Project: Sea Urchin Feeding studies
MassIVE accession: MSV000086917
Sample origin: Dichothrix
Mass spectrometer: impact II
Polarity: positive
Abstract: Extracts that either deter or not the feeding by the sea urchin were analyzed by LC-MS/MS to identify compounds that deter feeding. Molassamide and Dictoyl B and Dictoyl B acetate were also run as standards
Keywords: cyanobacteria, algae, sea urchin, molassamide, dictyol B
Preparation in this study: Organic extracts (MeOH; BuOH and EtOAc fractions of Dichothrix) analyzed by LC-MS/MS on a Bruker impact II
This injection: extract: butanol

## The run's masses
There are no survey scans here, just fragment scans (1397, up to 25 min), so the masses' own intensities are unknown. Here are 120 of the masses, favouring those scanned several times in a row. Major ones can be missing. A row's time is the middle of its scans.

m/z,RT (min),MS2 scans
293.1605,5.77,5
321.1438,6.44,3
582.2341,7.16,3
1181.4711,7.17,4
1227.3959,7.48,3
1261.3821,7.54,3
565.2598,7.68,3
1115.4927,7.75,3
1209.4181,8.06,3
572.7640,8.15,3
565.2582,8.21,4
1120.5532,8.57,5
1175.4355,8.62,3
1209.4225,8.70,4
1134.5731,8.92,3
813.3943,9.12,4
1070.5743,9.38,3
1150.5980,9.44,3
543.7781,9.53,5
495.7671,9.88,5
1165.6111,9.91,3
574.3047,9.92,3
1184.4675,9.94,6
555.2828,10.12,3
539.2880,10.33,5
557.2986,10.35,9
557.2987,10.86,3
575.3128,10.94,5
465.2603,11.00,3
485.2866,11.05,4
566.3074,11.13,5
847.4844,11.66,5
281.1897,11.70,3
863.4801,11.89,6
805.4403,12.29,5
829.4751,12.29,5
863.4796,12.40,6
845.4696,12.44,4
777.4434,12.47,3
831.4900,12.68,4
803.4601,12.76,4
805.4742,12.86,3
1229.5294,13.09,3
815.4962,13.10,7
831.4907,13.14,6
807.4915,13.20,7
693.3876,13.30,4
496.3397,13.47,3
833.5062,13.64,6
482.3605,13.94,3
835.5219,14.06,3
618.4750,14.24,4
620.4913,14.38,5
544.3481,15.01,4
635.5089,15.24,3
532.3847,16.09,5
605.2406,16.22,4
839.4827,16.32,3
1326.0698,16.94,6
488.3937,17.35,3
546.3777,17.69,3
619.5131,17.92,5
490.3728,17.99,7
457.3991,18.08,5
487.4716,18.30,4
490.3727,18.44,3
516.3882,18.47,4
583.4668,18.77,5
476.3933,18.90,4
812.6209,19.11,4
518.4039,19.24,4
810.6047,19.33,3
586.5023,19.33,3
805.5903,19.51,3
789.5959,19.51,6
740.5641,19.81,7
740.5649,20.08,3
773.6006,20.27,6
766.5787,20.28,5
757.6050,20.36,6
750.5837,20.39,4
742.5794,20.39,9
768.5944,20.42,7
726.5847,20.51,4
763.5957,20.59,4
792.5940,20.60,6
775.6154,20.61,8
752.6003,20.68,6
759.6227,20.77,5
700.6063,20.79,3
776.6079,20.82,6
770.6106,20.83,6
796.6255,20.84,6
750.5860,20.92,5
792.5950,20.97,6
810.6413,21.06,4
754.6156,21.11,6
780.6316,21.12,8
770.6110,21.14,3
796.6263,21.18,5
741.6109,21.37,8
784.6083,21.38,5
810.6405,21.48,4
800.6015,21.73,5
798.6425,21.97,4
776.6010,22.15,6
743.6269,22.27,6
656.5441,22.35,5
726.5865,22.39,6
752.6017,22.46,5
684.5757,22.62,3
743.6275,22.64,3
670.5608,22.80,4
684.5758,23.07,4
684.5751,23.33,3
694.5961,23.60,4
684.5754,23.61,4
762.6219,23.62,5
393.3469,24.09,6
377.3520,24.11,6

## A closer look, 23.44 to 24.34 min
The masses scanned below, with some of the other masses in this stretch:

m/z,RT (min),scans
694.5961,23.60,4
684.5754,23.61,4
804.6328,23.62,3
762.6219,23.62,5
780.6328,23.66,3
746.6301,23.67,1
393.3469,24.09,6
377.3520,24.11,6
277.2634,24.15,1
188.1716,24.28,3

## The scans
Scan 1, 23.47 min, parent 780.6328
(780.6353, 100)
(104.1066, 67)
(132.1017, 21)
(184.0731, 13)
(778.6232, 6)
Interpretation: Ion formula probably C46H86NO8+.
Assigned peaks:
104.1066 C5H14NO+
132.1017 C6H14NO2+
780.6353 C46H86NO8+ precursor

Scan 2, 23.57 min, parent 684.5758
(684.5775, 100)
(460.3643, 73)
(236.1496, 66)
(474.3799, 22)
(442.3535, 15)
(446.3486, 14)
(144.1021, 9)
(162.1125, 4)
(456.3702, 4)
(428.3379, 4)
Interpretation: Lipid: DGTS 30:0 (C40H77NO7, [M+H]+).
Assigned peaks:
144.1021 C7H14NO2+
162.1125 C7H16NO3+
236.1496 C10H22NO5+
428.3379 C24H46NO5+
442.3535 C25H48NO5+
446.3486 C24H48NO6+
460.3643 C25H50NO6+
474.3799 C26H52NO6+
684.5775 C40H78NO7+ precursor

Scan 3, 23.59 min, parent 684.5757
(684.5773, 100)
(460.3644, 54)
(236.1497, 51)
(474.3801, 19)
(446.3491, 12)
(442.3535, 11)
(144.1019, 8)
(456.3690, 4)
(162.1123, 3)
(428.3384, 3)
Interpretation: DGTS or DGTA betaine lipid; DGTS 30:0; C40H77NO7; [M+H]+. Only the total of carbons and double bonds is known.
Assigned peaks:
144.1019 C7H14NO2+
162.1123 C7H16NO3+
236.1497 C10H22NO5+
428.3384 C24H46NO5+
442.3535 C25H48NO5+
446.3491 C24H48NO6+
456.3690 C26H50NO5+
460.3644 C25H50NO6+
474.3801 C26H52NO6+
684.5773 C40H78NO7+ precursor

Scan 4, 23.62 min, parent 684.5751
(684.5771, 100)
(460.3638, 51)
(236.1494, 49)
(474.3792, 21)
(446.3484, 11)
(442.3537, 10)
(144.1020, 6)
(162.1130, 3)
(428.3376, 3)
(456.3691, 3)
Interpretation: Lipid: DGTS 30:0 (C40H77NO7, [M+H]+).
Assigned peaks:
144.1020 C7H14NO2+
162.1130 C7H16NO3+
236.1494 C10H22NO5+
428.3376 C24H46NO5+
442.3537 C25H48NO5+
446.3484 C24H48NO6+
456.3691 C26H50NO5+
460.3638 C25H50NO6+
474.3792 C26H52NO6+
684.5771 C40H78NO7+ precursor

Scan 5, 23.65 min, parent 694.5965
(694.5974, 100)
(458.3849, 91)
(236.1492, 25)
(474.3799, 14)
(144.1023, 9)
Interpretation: Precursor ion composition C42H80NO6+; no structure assigned.
Assigned peaks:
236.1492 C10H22NO5+
458.3849 C26H52NO5+
474.3799 C26H52NO6+
694.5974 C42H80NO6+ precursor

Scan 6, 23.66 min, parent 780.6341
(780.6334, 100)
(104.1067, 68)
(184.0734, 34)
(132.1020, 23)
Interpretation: By mass alone: 132.1020 C6H14NO2+, 104.1067 C5H14NO+. Formula: undetermined. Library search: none.

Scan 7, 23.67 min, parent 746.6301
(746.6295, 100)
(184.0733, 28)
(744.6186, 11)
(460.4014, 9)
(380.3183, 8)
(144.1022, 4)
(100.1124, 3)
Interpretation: By mass alone: 144.1022 C7H14NO2+, 100.1124 C6H14N+. Formula: undetermined. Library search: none.

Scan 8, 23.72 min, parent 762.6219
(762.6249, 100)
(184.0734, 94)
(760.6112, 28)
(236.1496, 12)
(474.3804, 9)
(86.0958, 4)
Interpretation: Level 3: DGTS 36:3 | C46H83NO7 | [M+H]+.
Assigned peaks:
236.1496 C10H22NO5+
474.3804 C26H52NO6+
762.6249 C46H84NO7+ precursor

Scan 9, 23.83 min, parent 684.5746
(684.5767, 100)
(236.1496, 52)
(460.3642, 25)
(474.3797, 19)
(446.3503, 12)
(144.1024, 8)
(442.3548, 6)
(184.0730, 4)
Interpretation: Lipid: DGTS 30:0 (C40H77NO7, [M+H]+).
Assigned peaks:
144.1024 C7H14NO2+
236.1496 C10H22NO5+
460.3642 C25H50NO6+
474.3797 C26H52NO6+
684.5767 C40H78NO7+ precursor

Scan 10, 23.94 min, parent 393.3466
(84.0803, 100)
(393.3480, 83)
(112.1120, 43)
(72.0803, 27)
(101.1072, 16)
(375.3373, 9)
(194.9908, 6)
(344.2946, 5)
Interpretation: The ion is C24H45N2O2+.
Assigned peaks:
72.0803 C4H10N+
84.0803 C5H10N+
101.1072 C5H13N2+
112.1120 C7H14N+
344.2946 C23H38NO+
375.3373 C24H43N2O+
393.3480 C24H45N2O2+ precursor

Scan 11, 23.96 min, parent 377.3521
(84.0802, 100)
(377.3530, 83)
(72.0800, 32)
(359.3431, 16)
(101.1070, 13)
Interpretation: C24H45N2O+; most likely C24H44N2O as [M+H]+. No structure assigned. Class: Steroids and steroid derivatives.
Assigned peaks:
72.0800 C4H10N+
84.0802 C5H10N+
101.1070 C5H13N2+
359.3431 C24H43N2+
377.3530 C24H45N2O+ precursor

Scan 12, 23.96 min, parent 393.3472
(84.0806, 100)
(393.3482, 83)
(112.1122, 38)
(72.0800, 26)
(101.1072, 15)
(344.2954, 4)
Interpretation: The ion is C24H45N2O2+.
Assigned peaks:
72.0800 C4H10N+
84.0806 C5H10N+
101.1072 C5H13N2+
112.1122 C7H14N+
344.2954 C23H38NO+
393.3482 C24H45N2O2+ precursor

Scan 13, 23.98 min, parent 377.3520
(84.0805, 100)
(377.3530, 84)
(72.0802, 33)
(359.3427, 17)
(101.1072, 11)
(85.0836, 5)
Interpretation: C24H45N2O+; most likely C24H44N2O as [M+H]+. No structure assigned.
Assigned peaks:
72.0802 C4H10N+
84.0805 C5H10N+
101.1072 C5H13N2+
359.3427 C24H43N2+
377.3530 C24H45N2O+ precursor

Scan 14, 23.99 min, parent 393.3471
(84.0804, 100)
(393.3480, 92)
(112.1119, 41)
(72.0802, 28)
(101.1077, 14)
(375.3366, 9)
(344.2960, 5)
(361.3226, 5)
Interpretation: The ion is C24H45N2O2+.
Assigned peaks:
72.0802 C4H10N+
84.0804 C5H10N+
101.1077 C5H13N2+
112.1119 C7H14N+
375.3366 C24H43N2O+
393.3480 C24H45N2O2+ precursor

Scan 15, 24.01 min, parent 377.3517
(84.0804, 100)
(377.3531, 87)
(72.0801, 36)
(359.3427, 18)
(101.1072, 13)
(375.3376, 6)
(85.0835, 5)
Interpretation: C24H45N2O+; most likely C24H44N2O as [M+H]+. No structure assigned. Class: Steroids and steroid derivatives.
Assigned peaks:
72.0801 C4H10N+
84.0804 C5H10N+
101.1072 C5H13N2+
359.3427 C24H43N2+
377.3531 C24H45N2O+ precursor

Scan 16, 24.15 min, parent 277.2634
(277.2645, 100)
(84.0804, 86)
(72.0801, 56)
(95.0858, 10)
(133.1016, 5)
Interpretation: C18H33N2+; most likely C18H32N2 as [M+H]+. No structure assigned.
Possible structures for C18H32N2 [M+H]+ (probability):
CC12CCC3C(CCC4NCCCC43C)C1CCC2N 10%
C=CC=CC(C)(C)CC(C)(C)N1C(C)=C(C)N(C)C1C 5%
not listed 85%
Assigned peaks:
72.0801 C4H10N+
84.0804 C5H10N+
95.0858 C7H11+
133.1016 C10H13+
277.2645 C18H33N2+ precursor

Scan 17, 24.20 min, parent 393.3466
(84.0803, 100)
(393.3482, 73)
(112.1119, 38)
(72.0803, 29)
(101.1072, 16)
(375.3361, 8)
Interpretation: The ion is C24H45N2O2+.
Assigned peaks:
72.0803 C4H10N+
84.0803 C5H10N+
101.1072 C5H13N2+
112.1119 C7H14N+
375.3361 C24H43N2O+
393.3482 C24H45N2O2+ precursor

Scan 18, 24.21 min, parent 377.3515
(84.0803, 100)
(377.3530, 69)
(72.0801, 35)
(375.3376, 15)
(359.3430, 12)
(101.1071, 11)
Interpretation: C24H45N2O+; most likely C24H44N2O as [M+H]+. No structure assigned. Class: Steroids and steroid derivatives.
Assigned peaks:
72.0801 C4H10N+
84.0803 C5H10N+
101.1071 C5H13N2+
359.3430 C24H43N2+
377.3530 C24H45N2O+ precursor

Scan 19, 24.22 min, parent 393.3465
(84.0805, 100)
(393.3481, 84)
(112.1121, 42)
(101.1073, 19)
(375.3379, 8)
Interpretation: The ion is C24H45N2O2+.
Assigned peaks:
84.0805 C5H10N+
101.1073 C5H13N2+
112.1121 C7H14N+
375.3379 C24H43N2O+
393.3481 C24H45N2O2+ precursor

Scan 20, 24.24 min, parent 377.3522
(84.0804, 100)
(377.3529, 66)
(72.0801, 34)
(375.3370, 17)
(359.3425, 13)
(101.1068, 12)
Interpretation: C24H45N2O+; most likely C24H44N2O as [M+H]+. No structure assigned.
Assigned peaks:
72.0801 C4H10N+
84.0804 C5H10N+
101.1068 C5H13N2+
359.3425 C24H43N2+
377.3529 C24H45N2O+ precursor

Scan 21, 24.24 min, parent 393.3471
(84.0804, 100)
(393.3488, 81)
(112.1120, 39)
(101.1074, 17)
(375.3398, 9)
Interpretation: The ion is C24H45N2O2+.
Assigned peaks:
84.0804 C5H10N+
101.1074 C5H13N2+
112.1120 C7H14N+
393.3488 C24H45N2O2+ precursor

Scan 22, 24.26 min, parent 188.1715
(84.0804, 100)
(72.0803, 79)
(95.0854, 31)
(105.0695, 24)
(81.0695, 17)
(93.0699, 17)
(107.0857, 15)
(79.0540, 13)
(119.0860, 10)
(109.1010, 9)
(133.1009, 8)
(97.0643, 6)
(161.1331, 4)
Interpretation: Formula: undetermined. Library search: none.

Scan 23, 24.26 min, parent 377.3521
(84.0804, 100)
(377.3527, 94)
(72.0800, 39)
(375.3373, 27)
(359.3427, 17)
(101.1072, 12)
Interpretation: C24H45N2O+; most likely C24H44N2O as [M+H]+. No structure assigned. Class: Steroids and steroid derivatives.
Assigned peaks:
72.0800 C4H10N+
84.0804 C5H10N+
101.1072 C5H13N2+
359.3427 C24H43N2+
377.3527 C24H45N2O+ precursor

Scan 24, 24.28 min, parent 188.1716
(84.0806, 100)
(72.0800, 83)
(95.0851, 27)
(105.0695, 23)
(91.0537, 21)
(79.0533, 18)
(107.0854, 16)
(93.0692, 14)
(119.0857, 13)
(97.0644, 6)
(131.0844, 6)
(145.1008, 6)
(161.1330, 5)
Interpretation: Formula: undetermined. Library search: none.

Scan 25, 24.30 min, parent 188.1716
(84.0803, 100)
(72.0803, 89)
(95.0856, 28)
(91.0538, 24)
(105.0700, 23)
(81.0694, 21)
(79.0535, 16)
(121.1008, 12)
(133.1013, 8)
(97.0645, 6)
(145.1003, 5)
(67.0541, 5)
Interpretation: Formula: undetermined. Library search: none.

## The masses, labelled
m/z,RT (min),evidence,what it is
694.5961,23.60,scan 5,C42H80NO6+
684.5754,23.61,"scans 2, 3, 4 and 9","DGTS 30:0, C40H77NO7 [M+H]+"
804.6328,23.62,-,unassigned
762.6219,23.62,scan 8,"DGTS 36:3, C46H83NO7 [M+H]+"
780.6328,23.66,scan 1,tentatively C46H86NO8+
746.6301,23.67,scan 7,unassigned
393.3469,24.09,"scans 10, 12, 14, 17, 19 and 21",C24H45N2O2+
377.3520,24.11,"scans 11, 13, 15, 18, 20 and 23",probably C24H44N2O [M+H]+
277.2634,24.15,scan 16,probably C18H32N2 [M+H]+
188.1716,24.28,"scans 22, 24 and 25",unassigned